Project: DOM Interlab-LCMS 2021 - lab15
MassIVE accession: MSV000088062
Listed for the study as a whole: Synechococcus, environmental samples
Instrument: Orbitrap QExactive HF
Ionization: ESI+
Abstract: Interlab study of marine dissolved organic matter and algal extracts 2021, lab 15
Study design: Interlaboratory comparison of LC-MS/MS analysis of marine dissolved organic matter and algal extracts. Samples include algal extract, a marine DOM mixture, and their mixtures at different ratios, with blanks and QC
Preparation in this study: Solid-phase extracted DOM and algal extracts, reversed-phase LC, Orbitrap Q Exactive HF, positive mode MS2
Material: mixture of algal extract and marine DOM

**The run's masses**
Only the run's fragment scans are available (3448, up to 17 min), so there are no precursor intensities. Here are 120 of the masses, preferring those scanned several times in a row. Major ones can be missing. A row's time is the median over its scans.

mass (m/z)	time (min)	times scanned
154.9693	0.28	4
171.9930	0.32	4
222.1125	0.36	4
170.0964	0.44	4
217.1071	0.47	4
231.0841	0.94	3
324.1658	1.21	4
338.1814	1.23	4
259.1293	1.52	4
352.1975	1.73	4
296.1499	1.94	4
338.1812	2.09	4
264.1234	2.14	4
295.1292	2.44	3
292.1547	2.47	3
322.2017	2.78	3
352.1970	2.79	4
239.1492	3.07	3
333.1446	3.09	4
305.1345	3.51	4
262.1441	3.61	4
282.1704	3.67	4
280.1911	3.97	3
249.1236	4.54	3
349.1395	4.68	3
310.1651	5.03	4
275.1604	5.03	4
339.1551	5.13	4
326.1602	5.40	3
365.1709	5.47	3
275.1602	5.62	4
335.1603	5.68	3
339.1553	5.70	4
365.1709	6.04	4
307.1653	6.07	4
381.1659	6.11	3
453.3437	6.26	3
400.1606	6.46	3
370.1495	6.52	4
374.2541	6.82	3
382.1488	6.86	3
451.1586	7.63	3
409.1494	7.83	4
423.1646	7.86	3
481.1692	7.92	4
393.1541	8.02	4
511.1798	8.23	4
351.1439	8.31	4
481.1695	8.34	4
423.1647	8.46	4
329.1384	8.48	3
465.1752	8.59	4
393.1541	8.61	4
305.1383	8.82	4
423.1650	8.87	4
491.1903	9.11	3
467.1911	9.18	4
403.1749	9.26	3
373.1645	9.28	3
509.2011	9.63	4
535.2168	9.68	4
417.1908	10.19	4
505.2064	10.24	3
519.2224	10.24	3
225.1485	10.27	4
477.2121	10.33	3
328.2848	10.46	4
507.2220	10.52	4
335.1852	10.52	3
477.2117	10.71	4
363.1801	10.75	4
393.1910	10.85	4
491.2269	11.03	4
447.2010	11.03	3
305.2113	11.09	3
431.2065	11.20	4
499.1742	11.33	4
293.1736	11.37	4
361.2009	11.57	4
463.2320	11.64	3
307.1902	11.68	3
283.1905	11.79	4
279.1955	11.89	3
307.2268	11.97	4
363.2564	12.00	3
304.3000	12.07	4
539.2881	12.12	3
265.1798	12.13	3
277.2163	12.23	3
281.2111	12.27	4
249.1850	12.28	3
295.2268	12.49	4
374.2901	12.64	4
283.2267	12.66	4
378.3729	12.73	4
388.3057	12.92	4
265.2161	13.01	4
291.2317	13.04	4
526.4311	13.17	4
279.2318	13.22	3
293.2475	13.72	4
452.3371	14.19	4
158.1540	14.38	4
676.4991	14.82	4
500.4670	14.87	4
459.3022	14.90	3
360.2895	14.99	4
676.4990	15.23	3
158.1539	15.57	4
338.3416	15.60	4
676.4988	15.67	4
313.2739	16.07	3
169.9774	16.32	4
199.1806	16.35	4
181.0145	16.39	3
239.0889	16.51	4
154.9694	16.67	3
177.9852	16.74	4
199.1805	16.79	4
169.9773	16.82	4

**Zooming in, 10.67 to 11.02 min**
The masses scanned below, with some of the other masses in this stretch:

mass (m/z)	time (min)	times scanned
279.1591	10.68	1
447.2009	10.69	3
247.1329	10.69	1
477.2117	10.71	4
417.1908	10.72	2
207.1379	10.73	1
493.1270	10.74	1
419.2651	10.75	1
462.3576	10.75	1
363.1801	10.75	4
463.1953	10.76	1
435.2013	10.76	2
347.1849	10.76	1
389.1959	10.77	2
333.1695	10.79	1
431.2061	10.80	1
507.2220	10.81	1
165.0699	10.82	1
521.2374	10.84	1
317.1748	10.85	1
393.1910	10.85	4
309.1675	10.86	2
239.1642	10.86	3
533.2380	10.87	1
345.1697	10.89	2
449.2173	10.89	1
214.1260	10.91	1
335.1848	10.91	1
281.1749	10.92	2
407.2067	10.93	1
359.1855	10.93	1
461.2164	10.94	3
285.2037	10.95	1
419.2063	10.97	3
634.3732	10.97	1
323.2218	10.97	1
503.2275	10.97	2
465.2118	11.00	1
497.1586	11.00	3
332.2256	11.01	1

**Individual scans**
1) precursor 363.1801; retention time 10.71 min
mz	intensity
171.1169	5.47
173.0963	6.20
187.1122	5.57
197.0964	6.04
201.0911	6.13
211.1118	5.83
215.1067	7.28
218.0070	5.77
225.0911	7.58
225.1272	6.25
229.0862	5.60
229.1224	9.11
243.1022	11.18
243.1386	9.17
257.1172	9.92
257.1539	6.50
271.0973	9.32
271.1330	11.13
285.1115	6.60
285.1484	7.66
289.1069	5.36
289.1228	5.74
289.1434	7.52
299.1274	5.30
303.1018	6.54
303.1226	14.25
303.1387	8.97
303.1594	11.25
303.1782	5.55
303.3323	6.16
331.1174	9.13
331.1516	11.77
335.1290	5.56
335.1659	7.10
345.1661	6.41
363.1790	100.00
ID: Ion C20H27O6+, likely [M+H]+ of C20H26O6; structure open.
Peak formulas, by exact mass:
363.1790 C20H27O6+ precursor
303.1594 C18H23O4+ (C2H4O2 lost)
303.1226 C17H19O5+ (C3H8O lost)
299.1274 C18H19O4+
289.1434 C17H21O4+ (C3H6O2 lost)
289.1069 C16H17O5+ (C4H10O lost)
285.1484 C18H21O3+ (C2H6O3 lost)
271.1330 C17H19O3+ (C3H8O3 lost)
257.1539 C17H21O2+
257.1172 C16H17O3+
243.1386 C16H19O2+
243.1022 C15H15O3+
229.1224 C15H17O2+
229.0862 C14H13O3+
225.1272 C16H17O+
215.1067 C14H15O2+
211.1118 C15H15O+
201.0911 C13H13O2+
197.0964 C14H13O+
187.1122 C13H15O+
173.0963 C12H13O+
171.1169 C13H15+

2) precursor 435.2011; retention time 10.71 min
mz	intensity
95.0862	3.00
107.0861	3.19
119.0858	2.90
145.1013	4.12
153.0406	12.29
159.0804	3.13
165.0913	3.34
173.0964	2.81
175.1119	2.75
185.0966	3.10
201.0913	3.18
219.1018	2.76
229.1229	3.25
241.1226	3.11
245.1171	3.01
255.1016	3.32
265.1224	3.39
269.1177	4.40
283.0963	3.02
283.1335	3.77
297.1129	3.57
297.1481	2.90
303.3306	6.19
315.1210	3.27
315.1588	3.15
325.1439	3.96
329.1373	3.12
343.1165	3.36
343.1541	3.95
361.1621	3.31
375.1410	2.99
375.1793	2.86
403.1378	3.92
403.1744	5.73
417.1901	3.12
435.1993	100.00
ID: Small ions: 145.1013 C11H13+, 119.0858 C9H11+, 107.0861 C8H11+, 95.0862 C7H11+.

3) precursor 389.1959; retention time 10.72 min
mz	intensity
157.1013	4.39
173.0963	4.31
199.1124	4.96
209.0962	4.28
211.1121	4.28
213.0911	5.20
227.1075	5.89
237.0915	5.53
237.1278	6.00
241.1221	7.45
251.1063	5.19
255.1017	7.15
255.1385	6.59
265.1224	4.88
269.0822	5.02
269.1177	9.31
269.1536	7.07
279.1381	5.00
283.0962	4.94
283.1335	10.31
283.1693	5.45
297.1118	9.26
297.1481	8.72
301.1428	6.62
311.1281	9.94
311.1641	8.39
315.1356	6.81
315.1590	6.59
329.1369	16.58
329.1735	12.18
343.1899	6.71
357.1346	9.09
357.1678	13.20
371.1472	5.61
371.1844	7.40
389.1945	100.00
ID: Ion C22H29O6+, likely [M+H]+ of C22H28O6; structure open.
Peak formulas, by exact mass:
389.1945 C22H29O6+ precursor
343.1899 C21H27O4+ (CH2O2 lost)
315.1590 C19H23O4+ (C3H6O2 lost)
311.1641 C20H23O3+ (C2H6O3 lost)
311.1281 C19H19O4+
297.1481 C19H21O3+ (C3H8O3 lost)
283.1693 C19H23O2+
283.1335 C18H19O3+
279.1381 C19H19O2+
269.1536 C18H21O2+
269.1177 C17H17O3+
255.1385 C17H19O2+
255.1017 C16H15O3+
241.1221 C16H17O2+
237.1278 C17H17O+
227.1075 C15H15O2+
213.0911 C14H13O2+
211.1121 C15H15O+
209.0962 C15H13O+
199.1124 C14H15O+
173.0963 C12H13O+
157.1013 C12H13+

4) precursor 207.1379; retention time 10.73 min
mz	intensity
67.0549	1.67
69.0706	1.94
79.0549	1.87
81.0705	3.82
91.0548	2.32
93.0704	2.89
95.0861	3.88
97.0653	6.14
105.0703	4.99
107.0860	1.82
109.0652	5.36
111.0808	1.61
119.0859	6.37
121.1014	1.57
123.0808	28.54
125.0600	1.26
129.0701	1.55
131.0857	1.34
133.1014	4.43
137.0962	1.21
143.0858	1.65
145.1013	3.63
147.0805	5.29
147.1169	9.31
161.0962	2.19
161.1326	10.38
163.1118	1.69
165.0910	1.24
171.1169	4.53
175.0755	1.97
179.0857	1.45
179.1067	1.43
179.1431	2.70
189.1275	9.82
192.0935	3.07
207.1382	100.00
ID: Ion formula C13H19O2+; adduct and structure open.
Peak formulas, by exact mass:
207.1382 C13H19O2+ precursor
189.1275 C13H17O+ (H2O lost)
179.1431 C12H19O+ (CO lost)
179.1067 C11H15O2+ (C2H4 lost)
171.1169 C13H15+ (2 H2O lost)
165.0910 C10H13O2+ (C3H6 lost)
163.1118 C11H15O+ (C2H4O lost)
161.1326 C12H17+ (CH2O2 lost)
161.0962 C11H13O+ (C2H6O lost)
147.1169 C11H15+ (C2H4O2 lost)
147.0805 C10H11O+ (C3H8O lost)
145.1013 C11H13+ (C2H6O2 lost)
143.0858 C11H11+
137.0962 C9H13O+ (C4H6O lost)
133.1014 C10H13+ (C3H6O2 lost)
131.0857 C10H11+ (C3H8O2 lost)
129.0701 C10H9+
125.0600 C7H9O2+ (C6H10 lost)
123.0808 C8H11O+ (C5H8O lost)
121.1014 C9H13+ (C4H6O2 lost)
119.0859 C9H11+ (C4H8O2 lost)
111.0808 C7H11O+ (C6H8O lost)
109.0652 C7H9O+ (C6H10O lost)
107.0860 C8H11+
105.0703 C8H9+
97.0653 C6H9O+
95.0861 C7H11+
93.0704 C7H9+
91.0548 C7H7+
81.0705 C6H9+
79.0549 C6H7+
69.0706 C5H9+
67.0549 C5H7+

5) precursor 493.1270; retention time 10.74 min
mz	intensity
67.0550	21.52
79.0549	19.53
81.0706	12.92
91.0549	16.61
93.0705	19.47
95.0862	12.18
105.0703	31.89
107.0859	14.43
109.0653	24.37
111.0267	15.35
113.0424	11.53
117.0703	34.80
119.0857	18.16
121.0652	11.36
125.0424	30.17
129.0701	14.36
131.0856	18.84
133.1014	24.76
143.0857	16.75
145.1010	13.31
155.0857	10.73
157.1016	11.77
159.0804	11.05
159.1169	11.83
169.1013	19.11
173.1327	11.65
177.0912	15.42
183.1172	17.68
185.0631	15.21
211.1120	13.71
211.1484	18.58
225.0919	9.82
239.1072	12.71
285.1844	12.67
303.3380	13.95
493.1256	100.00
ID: Small ions: 173.1327 C13H17+, 169.1013 C13H13+, 159.1169 C12H15+, 157.1016 C12H13+, 155.0857 C12H11+, 145.1010 C11H13+, 143.0857 C11H11+, 133.1014 C10H13+, 131.0856 C10H11+, 129.0701 C10H9+, 121.0652 C8H9O+, 119.0857 C9H11+, 117.0703 C9H9+, 109.0653 C7H9O+, 107.0859 C8H11+, 105.0703 C8H9+, 95.0862 C7H11+, 93.0705 C7H9+, 91.0549 C7H7+, 81.0706 C6H9+, 79.0549 C6H7+, 67.0550 C5H7+. Often a marker: 91.0549 (benzyl or tropylium); isomers are possible. Ranked ion formulas (unconfirmed): C22H25N2O9S+, score 0.25.

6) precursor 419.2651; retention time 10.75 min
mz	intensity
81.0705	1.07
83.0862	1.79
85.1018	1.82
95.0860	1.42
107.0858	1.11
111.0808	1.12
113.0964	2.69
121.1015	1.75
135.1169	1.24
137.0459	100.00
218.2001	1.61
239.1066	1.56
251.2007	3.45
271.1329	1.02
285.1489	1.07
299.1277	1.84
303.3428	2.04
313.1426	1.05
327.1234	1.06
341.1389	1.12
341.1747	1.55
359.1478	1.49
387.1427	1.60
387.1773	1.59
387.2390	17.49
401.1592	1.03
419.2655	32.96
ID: Ion C22H35N4O4+, likely [M+H]+ of C22H34N4O4; structure open.
Peak formulas, by exact mass:
419.2655 C22H35N4O4+ precursor
387.2390 C21H31N4O3+ (CH4O lost)
137.0459 C5H5N4O+

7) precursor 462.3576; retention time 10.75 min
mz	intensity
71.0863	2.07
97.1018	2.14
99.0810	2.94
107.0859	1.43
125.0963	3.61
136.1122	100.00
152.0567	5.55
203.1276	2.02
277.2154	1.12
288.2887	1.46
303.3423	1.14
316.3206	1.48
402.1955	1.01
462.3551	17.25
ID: Best formula C28H47NO4 as [M+H]+; not identified further.
Peak formulas, by exact mass:
462.3551 C28H48NO4+ precursor
136.1122 C9H14N+

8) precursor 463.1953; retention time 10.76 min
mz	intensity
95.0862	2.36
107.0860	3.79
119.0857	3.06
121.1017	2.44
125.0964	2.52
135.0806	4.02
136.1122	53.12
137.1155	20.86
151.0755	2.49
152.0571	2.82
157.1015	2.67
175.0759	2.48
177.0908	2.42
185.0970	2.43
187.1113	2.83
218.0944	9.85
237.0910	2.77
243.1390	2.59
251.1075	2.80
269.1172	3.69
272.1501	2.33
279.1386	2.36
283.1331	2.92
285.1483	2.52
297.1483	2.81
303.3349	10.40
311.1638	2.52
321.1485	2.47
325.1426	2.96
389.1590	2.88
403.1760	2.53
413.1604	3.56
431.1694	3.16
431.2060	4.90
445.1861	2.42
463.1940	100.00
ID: Small ions: 157.1015 C12H13+, 136.1122 C9H14N+, 135.0806 C9H11O+, 119.0857 C9H11+, 107.0860 C8H11+.

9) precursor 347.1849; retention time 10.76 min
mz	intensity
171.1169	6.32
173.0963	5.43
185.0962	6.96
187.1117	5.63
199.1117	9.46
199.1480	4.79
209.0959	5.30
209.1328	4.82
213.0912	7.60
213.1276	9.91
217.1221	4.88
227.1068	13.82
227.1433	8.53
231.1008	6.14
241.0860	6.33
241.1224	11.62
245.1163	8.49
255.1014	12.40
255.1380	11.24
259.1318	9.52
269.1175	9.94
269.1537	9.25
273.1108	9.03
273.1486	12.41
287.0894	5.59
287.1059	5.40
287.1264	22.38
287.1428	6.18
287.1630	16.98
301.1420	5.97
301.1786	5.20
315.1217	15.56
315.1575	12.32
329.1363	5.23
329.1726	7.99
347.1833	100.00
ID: Small ions: 171.1169 C13H15+.

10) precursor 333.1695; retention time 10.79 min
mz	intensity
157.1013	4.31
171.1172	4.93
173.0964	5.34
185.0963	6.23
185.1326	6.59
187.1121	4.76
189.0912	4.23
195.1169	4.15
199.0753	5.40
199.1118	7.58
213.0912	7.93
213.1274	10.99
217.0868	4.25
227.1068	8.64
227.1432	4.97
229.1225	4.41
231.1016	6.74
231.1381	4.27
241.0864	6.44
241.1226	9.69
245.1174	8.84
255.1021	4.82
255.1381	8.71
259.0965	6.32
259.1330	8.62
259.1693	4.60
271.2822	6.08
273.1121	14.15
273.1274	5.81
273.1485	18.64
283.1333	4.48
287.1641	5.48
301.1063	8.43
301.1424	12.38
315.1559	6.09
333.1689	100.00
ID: Ion formula C19H25O5+; adduct and structure open.
Peak formulas, by exact mass:
333.1689 C19H25O5+ precursor
287.1641 C18H23O3+ (CH2O2 lost)
283.1333 C18H19O3+
273.1485 C17H21O3+ (C2H4O2 lost)
273.1121 C16H17O4+ (C3H8O lost)
259.1693 C17H23O2+ (C2H2O3 lost)
259.1330 C16H19O3+ (C3H6O2 lost)
259.0965 C15H15O4+ (C4H10O lost)
255.1381 C17H19O2+ (C2H6O3 lost)
255.1021 C16H15O3+
245.1174 C15H17O3+ (C4H8O2 lost)
241.1226 C16H17O2+ (C3H8O3 lost)
231.1381 C15H19O2+
231.1016 C14H15O3+
229.1225 C15H17O2+
227.1432 C16H19O+
227.1068 C15H15O2+
217.0868 C13H13O3+
213.1274 C15H17O+
213.0912 C14H13O2+
199.1118 C14H15O+
199.0753 C13H11O2+
195.1169 C15H15+
189.0912 C12H13O2+
187.1121 C13H15O+
185.1326 C14H17+
185.0963 C13H13O+
173.0964 C12H13O+
171.1172 C13H15+
157.1013 C12H13+

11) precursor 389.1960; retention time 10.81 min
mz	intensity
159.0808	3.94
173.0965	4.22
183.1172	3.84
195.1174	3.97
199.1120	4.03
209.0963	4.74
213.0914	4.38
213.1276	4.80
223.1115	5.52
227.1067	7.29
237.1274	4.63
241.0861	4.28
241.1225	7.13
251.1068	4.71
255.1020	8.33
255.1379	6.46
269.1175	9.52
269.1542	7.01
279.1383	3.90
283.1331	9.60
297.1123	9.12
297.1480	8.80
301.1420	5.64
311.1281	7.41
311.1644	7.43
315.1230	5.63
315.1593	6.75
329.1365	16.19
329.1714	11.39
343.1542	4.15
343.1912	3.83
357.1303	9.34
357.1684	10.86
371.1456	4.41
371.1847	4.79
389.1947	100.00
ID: Ion C22H29O6+, likely [M+H]+ of C22H28O6; structure open.
Peak formulas, by exact mass:
389.1947 C22H29O6+ precursor
371.1847 C22H27O5+ (H2O lost)
343.1912 C21H27O4+ (CH2O2 lost)
343.1542 C20H23O5+ (C2H6O lost)
315.1593 C19H23O4+ (C3H6O2 lost)
315.1230 C18H19O5+ (C4H10O lost)
311.1644 C20H23O3+ (C2H6O3 lost)
311.1281 C19H19O4+
297.1480 C19H21O3+ (C3H8O3 lost)
283.1331 C18H19O3+
279.1383 C19H19O2+
269.1542 C18H21O2+
269.1175 C17H17O3+
255.1379 C17H19O2+
255.1020 C16H15O3+
241.1225 C16H17O2+
241.0861 C15H13O3+
237.1274 C17H17O+
227.1067 C15H15O2+
223.1115 C16H15O+
213.1276 C15H17O+
213.0914 C14H13O2+
209.0963 C15H13O+
199.1120 C14H15O+
195.1174 C15H15+
183.1172 C14H15+
173.0965 C12H13O+
159.0808 C11H11O+

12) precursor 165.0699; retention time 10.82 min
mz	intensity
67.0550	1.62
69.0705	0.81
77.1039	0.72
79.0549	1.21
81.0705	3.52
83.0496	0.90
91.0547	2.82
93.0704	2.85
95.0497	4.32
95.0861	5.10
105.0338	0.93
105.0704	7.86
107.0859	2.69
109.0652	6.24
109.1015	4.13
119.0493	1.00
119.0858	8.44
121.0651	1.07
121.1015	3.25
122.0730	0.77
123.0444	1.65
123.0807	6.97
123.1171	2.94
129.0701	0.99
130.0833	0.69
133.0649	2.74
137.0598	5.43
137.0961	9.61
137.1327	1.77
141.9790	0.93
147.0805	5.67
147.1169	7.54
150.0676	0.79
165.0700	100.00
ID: Small ions: 91.0547 C7H7+, 69.0705 C5H9+. Often a marker: 91.0547 (benzyl or tropylium); isomers are possible.

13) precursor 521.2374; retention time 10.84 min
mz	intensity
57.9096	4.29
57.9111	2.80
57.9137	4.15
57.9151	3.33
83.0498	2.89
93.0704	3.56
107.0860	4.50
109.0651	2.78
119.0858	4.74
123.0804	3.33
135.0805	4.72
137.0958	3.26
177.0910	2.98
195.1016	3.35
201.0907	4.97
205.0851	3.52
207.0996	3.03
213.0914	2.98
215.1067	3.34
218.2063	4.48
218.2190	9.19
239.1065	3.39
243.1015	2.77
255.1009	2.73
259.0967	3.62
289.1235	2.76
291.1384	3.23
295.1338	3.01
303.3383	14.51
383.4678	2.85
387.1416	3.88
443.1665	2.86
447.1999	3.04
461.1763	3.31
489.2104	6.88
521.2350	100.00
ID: Small ions: 135.0805 C9H11O+, 123.0804 C8H11O+, 119.0858 C9H11+, 109.0651 C7H9O+, 107.0860 C8H11+, 93.0704 C7H9+, 83.0498 C5H7O+.

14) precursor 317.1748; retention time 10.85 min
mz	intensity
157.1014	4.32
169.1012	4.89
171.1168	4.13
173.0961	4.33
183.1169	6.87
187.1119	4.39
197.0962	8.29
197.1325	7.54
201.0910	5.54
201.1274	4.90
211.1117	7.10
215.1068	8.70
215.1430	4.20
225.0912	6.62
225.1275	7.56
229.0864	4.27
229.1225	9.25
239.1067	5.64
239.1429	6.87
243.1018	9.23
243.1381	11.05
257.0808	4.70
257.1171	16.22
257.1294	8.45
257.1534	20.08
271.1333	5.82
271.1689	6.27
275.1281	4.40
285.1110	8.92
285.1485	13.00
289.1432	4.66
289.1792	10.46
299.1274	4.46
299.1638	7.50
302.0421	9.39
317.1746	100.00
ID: Ion formula C19H25O4+; adduct and structure open.
Peak formulas, by exact mass:
317.1746 C19H25O4+ precursor
299.1638 C19H23O3+ (H2O lost)
289.1792 C18H25O3+ (CO lost)
289.1432 C17H21O4+ (C2H4 lost)
285.1485 C18H21O3+ (CH4O lost)
275.1281 C16H19O4+ (C3H6 lost)
271.1689 C18H23O2+ (CH2O2 lost)
271.1333 C17H19O3+ (C2H6O lost)
257.1534 C17H21O2+ (C2H4O2 lost)
257.1171 C16H17O3+ (C3H8O lost)
243.1381 C16H19O2+ (C3H6O2 lost)
243.1018 C15H15O3+ (C4H10O lost)
239.1429 C17H19O+ (C2H6O3 lost)
239.1067 C16H15O2+
229.1225 C15H17O2+ (C4H8O2 lost)
229.0864 C14H13O3+ (C5H12O lost)
225.1275 C16H17O+ (C3H8O3 lost)
215.1430 C15H19O+
215.1068 C14H15O2+
211.1117 C15H15O+
201.1274 C14H17O+
201.0910 C13H13O2+
197.1325 C15H17+
197.0962 C14H13O+
187.1119 C13H15O+
183.1169 C14H15+
173.0961 C12H13O+
171.1168 C13H15+
169.1012 C13H13+
157.1014 C12H13+

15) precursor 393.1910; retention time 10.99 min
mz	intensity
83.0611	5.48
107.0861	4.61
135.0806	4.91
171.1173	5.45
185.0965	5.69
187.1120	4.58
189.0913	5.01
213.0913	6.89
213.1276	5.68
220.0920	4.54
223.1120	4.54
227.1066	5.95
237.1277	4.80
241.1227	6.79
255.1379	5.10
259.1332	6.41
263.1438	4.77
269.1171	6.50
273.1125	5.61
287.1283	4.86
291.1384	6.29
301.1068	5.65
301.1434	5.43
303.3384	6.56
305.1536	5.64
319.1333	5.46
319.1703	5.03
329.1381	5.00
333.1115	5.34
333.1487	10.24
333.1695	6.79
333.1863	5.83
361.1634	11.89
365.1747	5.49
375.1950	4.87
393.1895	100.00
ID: Ion C21H29O7+, likely [M+H]+ of C21H28O7; structure open.
Peak formulas, by exact mass:
393.1895 C21H29O7+ precursor
333.1695 C19H25O5+ (C2H4O2 lost)
329.1381 C19H21O5+
301.1434 C18H21O4+ (C3H8O3 lost)
291.1384 C20H19O2+
287.1283 C17H19O4+
273.1125 C16H17O4+
263.1438 C19H19O+
259.1332 C16H19O3+
255.1379 C17H19O2+
241.1227 C16H17O2+
227.1066 C15H15O2+
213.1276 C15H17O+
213.0913 C14H13O2+
189.0913 C12H13O2+
187.1120 C13H15O+
185.0965 C13H13O+
171.1173 C13H15+
135.0806 C9H11O+
107.0861 C8H11+

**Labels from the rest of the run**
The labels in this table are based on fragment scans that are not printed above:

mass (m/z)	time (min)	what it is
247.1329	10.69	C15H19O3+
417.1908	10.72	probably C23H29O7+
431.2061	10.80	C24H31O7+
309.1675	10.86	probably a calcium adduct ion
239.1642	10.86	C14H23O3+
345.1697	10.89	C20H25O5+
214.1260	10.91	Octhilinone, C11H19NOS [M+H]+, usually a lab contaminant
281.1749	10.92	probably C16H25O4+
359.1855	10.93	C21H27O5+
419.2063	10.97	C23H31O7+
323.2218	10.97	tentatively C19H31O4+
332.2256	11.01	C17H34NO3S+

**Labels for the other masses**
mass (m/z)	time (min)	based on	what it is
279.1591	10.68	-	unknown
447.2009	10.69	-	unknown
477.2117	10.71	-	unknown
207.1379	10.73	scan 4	C13H19O2+
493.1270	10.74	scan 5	unknown
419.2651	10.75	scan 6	probably C22H34N4O4 [M+H]+
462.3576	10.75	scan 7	probably C28H47NO4 [M+H]+
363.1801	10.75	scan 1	probably C20H26O6 [M+H]+
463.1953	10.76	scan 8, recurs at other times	unknown (perhaps background, or a peak's tail)
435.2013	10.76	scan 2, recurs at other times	unknown (perhaps background, or a peak's tail)
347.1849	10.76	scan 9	unknown
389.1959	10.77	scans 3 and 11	probably C22H28O6 [M+H]+
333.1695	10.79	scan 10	C19H25O5+
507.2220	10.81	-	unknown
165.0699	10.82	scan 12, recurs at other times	unknown (perhaps background, or a peak's tail)
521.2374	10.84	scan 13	unknown
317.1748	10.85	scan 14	C19H25O4+
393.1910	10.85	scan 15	probably C21H28O7 [M+H]+
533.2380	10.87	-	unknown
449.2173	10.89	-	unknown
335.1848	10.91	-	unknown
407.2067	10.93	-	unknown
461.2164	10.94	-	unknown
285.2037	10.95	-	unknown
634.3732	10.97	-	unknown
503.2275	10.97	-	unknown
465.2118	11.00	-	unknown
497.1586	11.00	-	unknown